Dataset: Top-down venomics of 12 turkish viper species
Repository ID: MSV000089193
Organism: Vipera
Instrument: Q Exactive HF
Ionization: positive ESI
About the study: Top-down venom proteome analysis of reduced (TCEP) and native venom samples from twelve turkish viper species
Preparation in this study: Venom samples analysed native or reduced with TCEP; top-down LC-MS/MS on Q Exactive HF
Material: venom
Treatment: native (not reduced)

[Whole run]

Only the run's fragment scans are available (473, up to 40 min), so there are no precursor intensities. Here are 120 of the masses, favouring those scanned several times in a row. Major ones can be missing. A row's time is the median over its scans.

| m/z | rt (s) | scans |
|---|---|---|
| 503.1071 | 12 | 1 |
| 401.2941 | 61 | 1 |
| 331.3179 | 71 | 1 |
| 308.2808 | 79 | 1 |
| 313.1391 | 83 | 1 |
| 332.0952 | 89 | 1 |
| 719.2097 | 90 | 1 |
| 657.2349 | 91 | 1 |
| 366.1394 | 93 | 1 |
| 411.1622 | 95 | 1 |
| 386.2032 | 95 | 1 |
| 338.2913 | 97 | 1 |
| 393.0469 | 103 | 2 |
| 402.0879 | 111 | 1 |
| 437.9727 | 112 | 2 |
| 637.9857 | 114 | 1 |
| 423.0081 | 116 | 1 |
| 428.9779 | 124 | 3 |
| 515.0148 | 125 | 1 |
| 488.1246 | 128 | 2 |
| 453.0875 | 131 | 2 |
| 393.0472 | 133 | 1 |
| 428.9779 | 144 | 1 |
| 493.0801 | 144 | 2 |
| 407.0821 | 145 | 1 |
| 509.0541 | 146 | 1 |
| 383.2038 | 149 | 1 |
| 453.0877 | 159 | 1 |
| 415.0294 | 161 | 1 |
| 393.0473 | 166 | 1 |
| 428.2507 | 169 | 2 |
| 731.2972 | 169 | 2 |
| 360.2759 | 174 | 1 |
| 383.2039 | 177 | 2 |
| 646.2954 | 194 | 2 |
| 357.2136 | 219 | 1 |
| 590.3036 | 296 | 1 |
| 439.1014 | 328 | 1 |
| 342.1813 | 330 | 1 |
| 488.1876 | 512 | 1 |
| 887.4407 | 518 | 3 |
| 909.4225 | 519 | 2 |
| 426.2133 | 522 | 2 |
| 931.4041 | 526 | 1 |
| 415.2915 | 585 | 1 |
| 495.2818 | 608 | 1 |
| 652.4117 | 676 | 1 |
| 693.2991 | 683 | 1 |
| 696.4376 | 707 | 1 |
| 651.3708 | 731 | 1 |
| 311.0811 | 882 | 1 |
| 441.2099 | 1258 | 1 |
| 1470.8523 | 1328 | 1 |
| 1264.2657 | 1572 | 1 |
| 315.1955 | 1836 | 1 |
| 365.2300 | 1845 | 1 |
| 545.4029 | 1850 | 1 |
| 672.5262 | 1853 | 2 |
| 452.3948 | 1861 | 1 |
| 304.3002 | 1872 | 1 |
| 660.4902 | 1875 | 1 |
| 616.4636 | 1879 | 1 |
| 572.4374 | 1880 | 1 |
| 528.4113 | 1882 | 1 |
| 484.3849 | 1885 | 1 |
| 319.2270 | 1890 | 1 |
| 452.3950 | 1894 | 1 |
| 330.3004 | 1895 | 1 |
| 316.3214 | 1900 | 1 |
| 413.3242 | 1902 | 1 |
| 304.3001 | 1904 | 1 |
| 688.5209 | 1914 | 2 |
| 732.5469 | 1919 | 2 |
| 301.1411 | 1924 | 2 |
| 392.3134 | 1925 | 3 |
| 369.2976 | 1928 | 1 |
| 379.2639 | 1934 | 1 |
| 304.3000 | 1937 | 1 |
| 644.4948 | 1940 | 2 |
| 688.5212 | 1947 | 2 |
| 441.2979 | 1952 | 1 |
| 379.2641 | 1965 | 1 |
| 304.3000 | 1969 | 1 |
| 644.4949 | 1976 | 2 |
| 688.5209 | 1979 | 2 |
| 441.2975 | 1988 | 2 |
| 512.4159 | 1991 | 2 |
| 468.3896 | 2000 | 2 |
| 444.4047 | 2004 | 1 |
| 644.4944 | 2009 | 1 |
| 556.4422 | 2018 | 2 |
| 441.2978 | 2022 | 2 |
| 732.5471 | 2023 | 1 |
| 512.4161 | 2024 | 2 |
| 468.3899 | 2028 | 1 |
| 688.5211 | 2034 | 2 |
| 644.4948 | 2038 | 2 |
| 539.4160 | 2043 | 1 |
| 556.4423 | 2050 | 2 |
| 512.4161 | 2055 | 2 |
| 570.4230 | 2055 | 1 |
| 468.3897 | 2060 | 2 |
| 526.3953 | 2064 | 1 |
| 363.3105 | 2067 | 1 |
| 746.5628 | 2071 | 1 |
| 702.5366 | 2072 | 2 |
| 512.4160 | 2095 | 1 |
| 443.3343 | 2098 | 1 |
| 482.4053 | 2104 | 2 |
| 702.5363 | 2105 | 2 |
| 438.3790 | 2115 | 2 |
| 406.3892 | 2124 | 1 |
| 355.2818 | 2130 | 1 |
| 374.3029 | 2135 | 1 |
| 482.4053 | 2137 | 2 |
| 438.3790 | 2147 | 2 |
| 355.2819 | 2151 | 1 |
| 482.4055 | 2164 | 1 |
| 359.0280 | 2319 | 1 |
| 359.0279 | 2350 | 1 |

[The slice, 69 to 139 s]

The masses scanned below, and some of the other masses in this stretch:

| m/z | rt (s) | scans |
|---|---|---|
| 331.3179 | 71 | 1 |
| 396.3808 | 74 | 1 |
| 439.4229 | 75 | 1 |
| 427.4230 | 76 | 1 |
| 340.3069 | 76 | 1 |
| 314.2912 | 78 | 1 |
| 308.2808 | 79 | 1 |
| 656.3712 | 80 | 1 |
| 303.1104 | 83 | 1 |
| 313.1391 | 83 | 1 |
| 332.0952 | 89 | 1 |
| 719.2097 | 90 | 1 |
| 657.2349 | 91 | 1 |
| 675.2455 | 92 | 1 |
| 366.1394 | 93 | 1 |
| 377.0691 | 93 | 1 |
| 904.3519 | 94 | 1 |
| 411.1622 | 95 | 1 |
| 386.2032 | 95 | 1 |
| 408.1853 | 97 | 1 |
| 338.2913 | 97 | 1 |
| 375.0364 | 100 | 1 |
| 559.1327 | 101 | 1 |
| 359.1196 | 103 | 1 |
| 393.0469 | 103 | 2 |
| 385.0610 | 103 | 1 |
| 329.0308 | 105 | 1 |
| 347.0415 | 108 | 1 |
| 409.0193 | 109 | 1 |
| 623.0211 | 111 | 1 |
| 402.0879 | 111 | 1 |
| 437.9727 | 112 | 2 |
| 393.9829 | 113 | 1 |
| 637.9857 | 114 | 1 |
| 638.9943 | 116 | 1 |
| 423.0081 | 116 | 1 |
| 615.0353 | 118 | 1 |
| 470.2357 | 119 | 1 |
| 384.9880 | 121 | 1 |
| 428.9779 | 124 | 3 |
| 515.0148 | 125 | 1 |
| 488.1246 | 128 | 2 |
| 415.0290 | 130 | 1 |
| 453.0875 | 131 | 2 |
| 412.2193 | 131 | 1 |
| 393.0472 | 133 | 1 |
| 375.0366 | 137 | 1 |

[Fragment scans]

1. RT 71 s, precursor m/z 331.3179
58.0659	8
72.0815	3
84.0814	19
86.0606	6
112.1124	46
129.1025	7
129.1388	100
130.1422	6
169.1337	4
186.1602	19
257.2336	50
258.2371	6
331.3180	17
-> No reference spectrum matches. Ranked ion formulas (unconfirmed): C16H39N6O+ 0.24. By mass alone: 129.1388 C7H17N2+, 129.1025 C6H13N2O+, 112.1124 C7H14N+, 86.0606 C4H8NO+, 84.0814 C5H10N+, 58.0659 C3H8N+. Possible markers: 84.0814 (lysine or pipecolate immonium).

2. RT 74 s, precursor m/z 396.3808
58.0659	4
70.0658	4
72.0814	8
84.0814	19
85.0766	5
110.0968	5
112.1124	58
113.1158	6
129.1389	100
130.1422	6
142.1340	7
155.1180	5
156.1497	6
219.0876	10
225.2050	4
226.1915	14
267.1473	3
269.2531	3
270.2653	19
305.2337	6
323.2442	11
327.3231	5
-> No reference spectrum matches. Formula: undetermined. By mass alone: 156.1497 C8H18N3+, 155.1180 C8H15N2O+, 142.1340 C7H16N3+, 129.1389 C7H17N2+, 112.1124 C7H14N+, 110.0968 C7H12N+, 84.0814 C5H10N+, 72.0814 C4H10N+. Possible markers: 84.0814 (lysine or pipecolate immonium).

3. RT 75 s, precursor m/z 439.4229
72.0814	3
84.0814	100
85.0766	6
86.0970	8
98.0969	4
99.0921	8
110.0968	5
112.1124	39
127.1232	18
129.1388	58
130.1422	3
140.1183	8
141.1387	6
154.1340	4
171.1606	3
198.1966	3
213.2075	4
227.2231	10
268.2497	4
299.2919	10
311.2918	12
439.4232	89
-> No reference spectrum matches. Formula: undetermined. By mass alone: 141.1387 C8H17N2+, 140.1183 C7H14N3+, 129.1388 C7H17N2+, 127.1232 C7H15N2+, 112.1124 C7H14N+, 99.0921 C5H11N2+, 86.0970 C5H12N+, 85.0766 C4H9N2+, 84.0814 C5H10N+. Possible markers: 84.0814 (lysine or pipecolate immonium).

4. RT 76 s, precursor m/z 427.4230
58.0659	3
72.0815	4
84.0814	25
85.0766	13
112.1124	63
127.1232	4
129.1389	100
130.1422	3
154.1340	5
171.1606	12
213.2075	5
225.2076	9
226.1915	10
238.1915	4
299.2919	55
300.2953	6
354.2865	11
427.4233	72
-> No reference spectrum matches. Formula: undetermined. By mass alone: 171.1606 C8H19N4+, 154.1340 C8H16N3+, 129.1389 C7H17N2+, 112.1124 C7H14N+, 85.0766 C4H9N2+, 84.0814 C5H10N+. Possible markers: 84.0814 (lysine or pipecolate immonium).

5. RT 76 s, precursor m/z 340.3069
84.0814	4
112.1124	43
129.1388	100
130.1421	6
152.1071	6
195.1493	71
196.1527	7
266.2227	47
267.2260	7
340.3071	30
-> Level 4: C18H38N5O+.
Peak formulas, by exact mass:
- m/z 340.3071 C18H38N5O+ precursor
- m/z 266.2227 C15H28N3O+ (loss of C3H10N2)
- m/z 195.1493 C11H19N2O+
- m/z 152.1071 C9H14NO+
- m/z 129.1388 C7H17N2+
- m/z 112.1124 C7H14N+
- m/z 84.0814 C5H10N+

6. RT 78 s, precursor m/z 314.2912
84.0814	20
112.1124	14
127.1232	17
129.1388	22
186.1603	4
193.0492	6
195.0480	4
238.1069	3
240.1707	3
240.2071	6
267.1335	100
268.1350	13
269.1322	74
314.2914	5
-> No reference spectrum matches. Formula: undetermined. By mass alone: 129.1388 C7H17N2+, 127.1232 C7H15N2+, 112.1124 C7H14N+, 84.0814 C5H10N+. Possible markers: 84.0814 (lysine or pipecolate immonium).

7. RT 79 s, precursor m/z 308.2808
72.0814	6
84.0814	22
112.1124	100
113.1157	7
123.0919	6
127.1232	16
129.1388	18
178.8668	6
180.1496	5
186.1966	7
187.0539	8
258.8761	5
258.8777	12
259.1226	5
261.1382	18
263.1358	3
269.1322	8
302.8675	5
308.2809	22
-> Ion formula probably C17H34N5+.
Peak formulas, by exact mass:
- m/z 308.2809 C17H34N5+ precursor
- m/z 186.1966 C10H24N3+
- m/z 180.1496 C10H18N3+
- m/z 129.1388 C7H17N2+
- m/z 127.1232 C7H15N2+
- m/z 123.0919 C7H11N2+
- m/z 112.1124 C7H14N+
- m/z 84.0814 C5H10N+
- m/z 72.0814 C4H10N+

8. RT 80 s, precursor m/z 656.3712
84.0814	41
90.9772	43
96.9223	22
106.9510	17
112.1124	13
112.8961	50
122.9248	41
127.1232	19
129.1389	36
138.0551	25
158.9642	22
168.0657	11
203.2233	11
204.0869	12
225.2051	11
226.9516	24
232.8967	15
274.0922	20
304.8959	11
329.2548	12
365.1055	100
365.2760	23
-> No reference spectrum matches. Formula: undetermined. By mass alone: 168.0657 C8H10NO3+, 138.0551 C7H8NO2+, 129.1389 C7H17N2+, 127.1232 C7H15N2+, 112.1124 C7H14N+, 84.0814 C5H10N+. Possible markers: 84.0814 (lysine or pipecolate immonium).

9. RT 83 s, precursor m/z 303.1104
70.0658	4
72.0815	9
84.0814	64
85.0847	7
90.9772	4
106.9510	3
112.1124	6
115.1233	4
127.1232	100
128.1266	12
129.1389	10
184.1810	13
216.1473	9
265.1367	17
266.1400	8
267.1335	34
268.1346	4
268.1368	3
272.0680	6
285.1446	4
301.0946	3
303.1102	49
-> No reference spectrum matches. Formula: undetermined. Neutral losses: HCl to 267.1335. By mass alone: 129.1389 C7H17N2+, 127.1232 C7H15N2+, 112.1124 C7H14N+, 84.0814 C5H10N+, 72.0815 C4H10N+. Possible markers: 84.0814 (lysine or pipecolate immonium).

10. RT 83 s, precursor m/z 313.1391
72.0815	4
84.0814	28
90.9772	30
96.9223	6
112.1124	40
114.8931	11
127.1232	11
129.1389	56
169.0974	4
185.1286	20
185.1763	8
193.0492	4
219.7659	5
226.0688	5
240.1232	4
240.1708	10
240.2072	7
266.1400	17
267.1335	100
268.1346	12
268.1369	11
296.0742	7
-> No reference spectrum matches. Ranked ion formulas (unconfirmed): C14H21N2O6+ 0.51. The first would be C14H20N2O6 as [M+H]+. Assuming C14H21N2O6+: fragment formulas: 240.1232 C12H18NO4+, 193.0492 C10H9O4+, 185.1286 C9H17N2O2+, 169.0974 C8H13N2O2+, 129.1389 C7H17N2+, 127.1232 C7H15N2+, 112.1124 C7H14N+, 84.0814 C5H10N+, 72.0815 C4H10N+. Neutral losses: CH2O2 to 267.1335.

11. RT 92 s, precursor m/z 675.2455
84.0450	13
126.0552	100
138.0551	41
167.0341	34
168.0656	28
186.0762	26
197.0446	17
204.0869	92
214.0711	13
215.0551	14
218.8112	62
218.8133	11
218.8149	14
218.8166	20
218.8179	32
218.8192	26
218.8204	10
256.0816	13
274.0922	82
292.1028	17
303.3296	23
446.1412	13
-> [M+H]+ of C25H42N2O19: 3'-SLN, CC(=O)NC1C(O)OC(CO)C(OC2OC(CO)C(O)C(OC3(C(=O)O)CC(O)C(NC(C)=O)C(C(O)C(O)CO)O3)C2O)C1O, or an isomer much like it.
Peak formulas, by exact mass:
- m/z 292.1028 C11H18NO8+
- m/z 274.0922 C11H16NO7+
- m/z 256.0816 C11H14NO6+
- m/z 215.0551 C9H11O6+
- m/z 214.0711 C9H12NO5+
- m/z 204.0869 C8H14NO5+
- m/z 197.0446 C9H9O5+
- m/z 186.0762 C8H12NO4+
- m/z 168.0656 C8H10NO3+
- m/z 167.0341 C8H7O4+
- m/z 138.0551 C7H8NO2+
- m/z 126.0552 C6H8NO2+
- m/z 84.0450 C4H6NO+

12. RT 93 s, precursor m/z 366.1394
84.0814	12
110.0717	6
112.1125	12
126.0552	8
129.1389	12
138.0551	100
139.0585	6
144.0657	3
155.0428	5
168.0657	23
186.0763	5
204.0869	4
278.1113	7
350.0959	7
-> [M+H-H2O]+ of C14H25NO11; a weak lead is Gal.beta.1-4GlcNAc, CC(=O)NC1C(O)OC(CO)C(OC2OC(CO)C(O)C(O)C2O)C1O or something close to it.
Peak formulas, by exact mass:
- m/z 186.0763 C8H12NO4+
- m/z 168.0657 C8H10NO3+
- m/z 138.0551 C7H8NO2+
- m/z 126.0552 C6H8NO2+
- m/z 112.1125 C7H14N+
- m/z 84.0814 C5H10N+

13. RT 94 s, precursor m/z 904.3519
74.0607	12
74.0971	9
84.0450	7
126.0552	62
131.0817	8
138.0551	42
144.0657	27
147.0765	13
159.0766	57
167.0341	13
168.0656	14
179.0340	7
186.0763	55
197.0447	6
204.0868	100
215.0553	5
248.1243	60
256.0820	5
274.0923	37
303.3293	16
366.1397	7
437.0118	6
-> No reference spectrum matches. Formula: undetermined. By mass alone: 159.0766 C6H11N2O3+, 147.0765 C5H11N2O3+, 144.0657 C6H10NO3+, 138.0551 C7H8NO2+, 131.0817 C5H11N2O2+, 126.0552 C6H8NO2+, 84.0450 C4H6NO+, 74.0971 C4H12N+, 74.0607 C3H8NO+.

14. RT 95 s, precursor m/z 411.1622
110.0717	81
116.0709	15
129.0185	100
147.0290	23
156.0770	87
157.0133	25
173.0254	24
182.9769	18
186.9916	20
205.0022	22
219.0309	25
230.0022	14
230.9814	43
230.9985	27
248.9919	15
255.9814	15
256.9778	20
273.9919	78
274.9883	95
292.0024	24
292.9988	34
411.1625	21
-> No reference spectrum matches. Formula: undetermined. By mass alone: 156.0770 C6H10N3O2+, 116.0709 C5H10NO2+, 110.0717 C5H8N3+. Possible markers: 110.0717 (histidine immonium).

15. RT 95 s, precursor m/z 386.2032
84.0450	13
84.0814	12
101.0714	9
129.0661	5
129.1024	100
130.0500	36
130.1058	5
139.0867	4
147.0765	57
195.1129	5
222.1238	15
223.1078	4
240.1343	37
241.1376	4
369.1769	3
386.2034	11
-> Ion C16H28N5O6+, likely [M+H]+ of C16H27N5O6; structure open. Class: Polypeptides.
Peak formulas, by exact mass:
- m/z 386.2034 C16H28N5O6+ precursor
- m/z 240.1343 C11H18N3O3+
- m/z 222.1238 C11H16N3O2+
- m/z 195.1129 C10H15N2O2+
- m/z 147.0765 C5H11N2O3+
- m/z 130.0500 C5H8NO3+
- m/z 129.1024 C6H13N2O+
- m/z 129.0661 C5H9N2O2+
- m/z 101.0714 C4H9N2O+
- m/z 84.0814 C5H10N+
- m/z 84.0450 C4H6NO+
Ranked candidates:
- 0.19 NCCCCC(NC(=O)C1CCC(=O)N1)C(=O)NC(CCC(N)=O)C(=O)O as [M+H]+ (in silico)
- 0.04 Glu-Lys-Gln, NCCCCC(NC(=O)C(N)CCC(=O)O)C(=O)NC(CCC(N)=O)C(=O)O as [M+H-H2O]+
- 0.77 something else

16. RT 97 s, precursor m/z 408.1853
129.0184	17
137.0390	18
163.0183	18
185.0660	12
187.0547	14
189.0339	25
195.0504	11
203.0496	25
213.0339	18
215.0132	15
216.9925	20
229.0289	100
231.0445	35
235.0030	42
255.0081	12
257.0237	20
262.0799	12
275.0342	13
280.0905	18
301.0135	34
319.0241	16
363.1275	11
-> Comes out with scan 15, and together they fit one molecule, C16H27N5O6, as [M+H]+ there and [M+Na]+ here. That would make the ion C16H27N5NaO6+.

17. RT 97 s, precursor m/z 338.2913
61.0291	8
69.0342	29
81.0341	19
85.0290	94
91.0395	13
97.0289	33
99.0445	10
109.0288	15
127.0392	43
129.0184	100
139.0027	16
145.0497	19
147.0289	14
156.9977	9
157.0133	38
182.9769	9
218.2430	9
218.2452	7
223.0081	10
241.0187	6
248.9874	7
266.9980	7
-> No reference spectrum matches. Formula: undetermined. By mass alone: 127.0392 C6H7O3+, 109.0288 C6H5O2+, 99.0445 C5H7O2+, 97.0289 C5H5O2+, 91.0395 C3H7O3+, 85.0290 C4H5O2+, 81.0341 C5H5O+, 69.0342 C4H5O+, 61.0291 C2H5O2+.

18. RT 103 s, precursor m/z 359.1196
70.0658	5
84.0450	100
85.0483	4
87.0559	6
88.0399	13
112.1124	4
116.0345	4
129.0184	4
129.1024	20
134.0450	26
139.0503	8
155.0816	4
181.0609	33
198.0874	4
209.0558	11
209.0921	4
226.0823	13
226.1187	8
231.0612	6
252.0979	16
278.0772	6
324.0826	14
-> Ion C13H19N4O8+, likely [M+H]+ of C13H18N4O8; structure open.
Peak formulas, by exact mass:
- m/z 324.0826 C13H14N3O7+ (loss of H2O + NH3)
- m/z 278.0772 C12H12N3O5+
- m/z 252.0979 C11H14N3O4+
- m/z 231.0612 C8H11N2O6+
- m/z 226.1187 C10H16N3O3+
- m/z 226.0823 C9H12N3O4+
- m/z 209.0921 C10H13N2O3+
- m/z 209.0558 C9H9N2O4+
- m/z 198.0874 C8H12N3O3+
- m/z 181.0609 C8H9N2O3+
- m/z 155.0816 C7H11N2O2+
- m/z 139.0503 C6H7N2O2+
- m/z 134.0450 C4H8NO4+
- m/z 129.1024 C6H13N2O+
- m/z 116.0345 C4H6NO3+
- m/z 112.1124 C7H14N+
- m/z 88.0399 C3H6NO2+
- m/z 87.0559 C3H7N2O+
- m/z 84.0450 C4H6NO+
- m/z 70.0658 C4H8N+
Ranked candidates for C13H18N4O8 [M+H]+:
- 0.21 NC(=O)CC(NC(=O)C1CCC(=O)N1)C(=O)NC(CC(=O)O)C(=O)O (in silico)
- 0.79 something else

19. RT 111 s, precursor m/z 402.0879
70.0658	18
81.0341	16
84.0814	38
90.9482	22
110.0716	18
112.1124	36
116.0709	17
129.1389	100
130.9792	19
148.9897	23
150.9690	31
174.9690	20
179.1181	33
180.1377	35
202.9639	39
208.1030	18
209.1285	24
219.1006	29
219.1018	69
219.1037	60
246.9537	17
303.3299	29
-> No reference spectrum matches. Formula: undetermined. By mass alone: 129.1389 C7H17N2+, 116.0709 C5H10NO2+, 112.1124 C7H14N+, 110.0716 C5H8N3+, 84.0814 C5H10N+, 81.0341 C5H5O+, 70.0658 C4H8N+. Possible markers: 110.0716 (histidine immonium), 84.0814 (lysine or pipecolate immonium), 70.0658 (proline immonium).

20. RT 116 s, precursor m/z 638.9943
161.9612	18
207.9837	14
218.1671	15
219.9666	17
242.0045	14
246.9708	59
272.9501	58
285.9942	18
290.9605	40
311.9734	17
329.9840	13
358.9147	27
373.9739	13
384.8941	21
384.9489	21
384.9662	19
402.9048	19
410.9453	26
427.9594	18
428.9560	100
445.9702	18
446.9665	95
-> Reads as inorganic or metal-containing ion.

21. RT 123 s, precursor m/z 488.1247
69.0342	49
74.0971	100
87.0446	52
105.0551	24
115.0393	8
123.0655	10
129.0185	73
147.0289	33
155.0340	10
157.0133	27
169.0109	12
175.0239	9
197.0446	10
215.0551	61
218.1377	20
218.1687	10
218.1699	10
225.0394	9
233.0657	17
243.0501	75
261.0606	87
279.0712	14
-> The ion is C16H26NO16+.
Peak formulas, by exact mass:
- m/z 279.0712 C10H15O9+
- m/z 261.0606 C10H13O8+
- m/z 243.0501 C10H11O7+
- m/z 233.0657 C9H13O7+
- m/z 225.0394 C10H9O6+
- m/z 215.0551 C9H11O6+
- m/z 197.0446 C9H9O5+
- m/z 175.0239 C6H7O6+
- m/z 157.0133 C6H5O5+
- m/z 155.0340 C7H7O4+
- m/z 147.0289 C5H7O5+
- m/z 129.0185 C5H5O4+
- m/z 123.0655 C4H11O4+
- m/z 115.0393 C5H7O3+
- m/z 105.0551 C4H9O3+
- m/z 87.0446 C4H7O2+
- m/z 69.0342 C4H5O+

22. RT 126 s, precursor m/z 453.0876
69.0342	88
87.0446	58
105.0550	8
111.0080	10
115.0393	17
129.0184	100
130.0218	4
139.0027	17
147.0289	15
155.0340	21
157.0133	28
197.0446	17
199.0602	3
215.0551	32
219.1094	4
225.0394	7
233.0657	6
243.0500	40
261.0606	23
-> Ion formula probably C16H21O15+.
Peak formulas, by exact mass:
- m/z 261.0606 C10H13O8+
- m/z 243.0500 C10H11O7+
- m/z 233.0657 C9H13O7+
- m/z 225.0394 C10H9O6+
- m/z 215.0551 C9H11O6+
- m/z 197.0446 C9H9O5+
- m/z 157.0133 C6H5O5+
- m/z 155.0340 C7H7O4+
- m/z 147.0289 C5H7O5+
- m/z 129.0184 C5H5O4+
- m/z 115.0393 C5H7O3+
- m/z 111.0080 C5H3O3+
- m/z 105.0550 C4H9O3+
- m/z 87.0446 C4H7O2+
- m/z 69.0342 C4H5O+

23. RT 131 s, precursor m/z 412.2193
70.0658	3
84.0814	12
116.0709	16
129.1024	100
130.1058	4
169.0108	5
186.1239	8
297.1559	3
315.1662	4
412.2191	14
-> Ion C18H30N5O6+, likely [M+H]+ of C18H29N5O6; structure open.
Peak formulas, by exact mass:
- m/z 412.2191 C18H30N5O6+ precursor
- m/z 186.1239 C8H16N3O2+
- m/z 129.1024 C6H13N2O+
- m/z 116.0709 C5H10NO2+
- m/z 84.0814 C5H10N+
Ranked candidates for C18H29N5O6 [M+H]+:
- 0.14 NCCCCC(NC(=O)CNC(=O)C1CCC(=O)N1)C(=O)N1CCCC1C(=O)O (in silico)
- 0.86 something else

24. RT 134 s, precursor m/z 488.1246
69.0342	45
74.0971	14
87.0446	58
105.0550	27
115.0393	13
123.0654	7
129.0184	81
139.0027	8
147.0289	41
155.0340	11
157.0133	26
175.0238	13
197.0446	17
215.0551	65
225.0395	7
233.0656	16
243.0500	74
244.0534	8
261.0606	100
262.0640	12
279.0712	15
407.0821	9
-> The ion is C16H26NO16+. Class: Carboxylic acids and derivatives.
Peak formulas, by exact mass:
- m/z 407.0821 C15H19O13+
- m/z 279.0712 C10H15O9+
- m/z 261.0606 C10H13O8+
- m/z 243.0500 C10H11O7+
- m/z 233.0656 C9H13O7+
- m/z 225.0395 C10H9O6+
- m/z 215.0551 C9H11O6+
- m/z 197.0446 C9H9O5+
- m/z 175.0238 C6H7O6+
- m/z 157.0133 C6H5O5+
- m/z 155.0340 C7H7O4+
- m/z 147.0289 C5H7O5+
- m/z 129.0184 C5H5O4+
- m/z 123.0654 C4H11O4+
- m/z 115.0393 C5H7O3+
- m/z 105.0550 C4H9O3+
- m/z 87.0446 C4H7O2+
- m/z 69.0342 C4H5O+

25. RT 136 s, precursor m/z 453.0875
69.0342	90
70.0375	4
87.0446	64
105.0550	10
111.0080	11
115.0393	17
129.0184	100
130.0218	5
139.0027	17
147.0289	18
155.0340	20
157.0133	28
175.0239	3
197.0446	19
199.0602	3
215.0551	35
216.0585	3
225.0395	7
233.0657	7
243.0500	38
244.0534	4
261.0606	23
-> Ion C16H21O15+, likely [M+H]+ of C16H20O15; structure open.
Peak formulas, by exact mass:
- m/z 261.0606 C10H13O8+
- m/z 243.0500 C10H11O7+
- m/z 233.0657 C9H13O7+
- m/z 225.0395 C10H9O6+
- m/z 215.0551 C9H11O6+
- m/z 197.0446 C9H9O5+
- m/z 157.0133 C6H5O5+
- m/z 155.0340 C7H7O4+
- m/z 147.0289 C5H7O5+
- m/z 129.0184 C5H5O4+
- m/z 115.0393 C5H7O3+
- m/z 111.0080 C5H3O3+
- m/z 105.0550 C4H9O3+
- m/z 87.0446 C4H7O2+
- m/z 69.0342 C4H5O+

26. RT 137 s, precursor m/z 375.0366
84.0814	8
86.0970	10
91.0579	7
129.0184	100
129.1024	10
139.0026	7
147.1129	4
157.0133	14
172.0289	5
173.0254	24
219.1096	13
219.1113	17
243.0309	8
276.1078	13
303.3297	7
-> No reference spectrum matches. Formula: undetermined. By mass alone: 129.1024 C6H13N2O+, 86.0970 C5H12N+, 84.0814 C5H10N+.

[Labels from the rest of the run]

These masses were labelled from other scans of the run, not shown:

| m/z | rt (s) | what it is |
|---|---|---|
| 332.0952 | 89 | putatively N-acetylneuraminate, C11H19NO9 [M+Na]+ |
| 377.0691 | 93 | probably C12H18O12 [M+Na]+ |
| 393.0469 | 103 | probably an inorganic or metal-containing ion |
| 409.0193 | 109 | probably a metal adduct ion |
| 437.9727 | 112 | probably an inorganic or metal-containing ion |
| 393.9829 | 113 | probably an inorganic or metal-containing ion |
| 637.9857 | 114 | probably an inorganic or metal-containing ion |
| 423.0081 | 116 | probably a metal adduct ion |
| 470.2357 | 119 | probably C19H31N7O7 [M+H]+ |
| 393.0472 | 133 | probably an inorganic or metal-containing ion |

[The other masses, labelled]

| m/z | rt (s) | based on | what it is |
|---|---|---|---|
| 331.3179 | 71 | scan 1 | no label |
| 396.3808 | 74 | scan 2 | no label |
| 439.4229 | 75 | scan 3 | no label |
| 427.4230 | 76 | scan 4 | no label |
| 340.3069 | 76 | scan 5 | C18H38N5O+ |
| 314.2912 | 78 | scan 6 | no label |
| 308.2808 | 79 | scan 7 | tentatively C17H34N5+ |
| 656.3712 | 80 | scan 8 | no label |
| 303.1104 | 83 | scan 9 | no label |
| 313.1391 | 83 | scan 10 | no label |
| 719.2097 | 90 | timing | probably [M+2Na-H]+ of the molecule that gives 675.2455 (3'-SLN or an isomer) |
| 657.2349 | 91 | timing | probably [M+H-H2O]+ of the molecule that gives 675.2455 (3'-SLN or an isomer) |
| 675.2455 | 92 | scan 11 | 3'-SLN or an isomer, C25H42N2O19 [M+H]+ |
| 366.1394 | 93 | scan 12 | tentatively Gal.beta.1-4GlcNAc or an isomer, C14H25NO11 [M+H-H2O]+ |
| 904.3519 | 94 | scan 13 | no label |
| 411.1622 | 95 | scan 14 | no label |
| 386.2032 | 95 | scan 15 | probably C16H27N5O6 [M+H]+ |
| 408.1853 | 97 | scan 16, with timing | probably [M+Na]+ of the molecule that gives 386.2032 (C16H27N5O6) |
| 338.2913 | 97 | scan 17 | no label |
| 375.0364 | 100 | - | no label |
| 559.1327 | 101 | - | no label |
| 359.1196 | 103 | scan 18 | probably C13H18N4O8 [M+H]+ |
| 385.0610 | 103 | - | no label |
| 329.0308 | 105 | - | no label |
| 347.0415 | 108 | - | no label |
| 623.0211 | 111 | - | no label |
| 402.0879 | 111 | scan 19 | no label |
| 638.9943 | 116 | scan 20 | probably an inorganic or metal-containing ion |
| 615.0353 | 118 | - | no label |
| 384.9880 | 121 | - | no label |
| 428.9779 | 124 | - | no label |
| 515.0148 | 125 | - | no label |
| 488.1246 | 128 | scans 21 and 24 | C16H26NO16+ |
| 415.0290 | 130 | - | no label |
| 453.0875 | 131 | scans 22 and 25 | probably C16H20O15 [M+H]+ |
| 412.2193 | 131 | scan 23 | probably C18H29N5O6 [M+H]+ |
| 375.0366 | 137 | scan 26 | no label |

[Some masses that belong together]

- At 92 s, 3 masses probably come from one molecule, 3'-SLN or an isomer (C25H42N2O19): 675.2455 [M+H]+, 657.2349 [M+H-H2O]+ and 719.2097 [M+2Na-H]+.
- At 95 s, 2 masses probably come from one molecule, C16H27N5O6: 386.2032 [M+H]+ and 408.1853 [M+Na]+.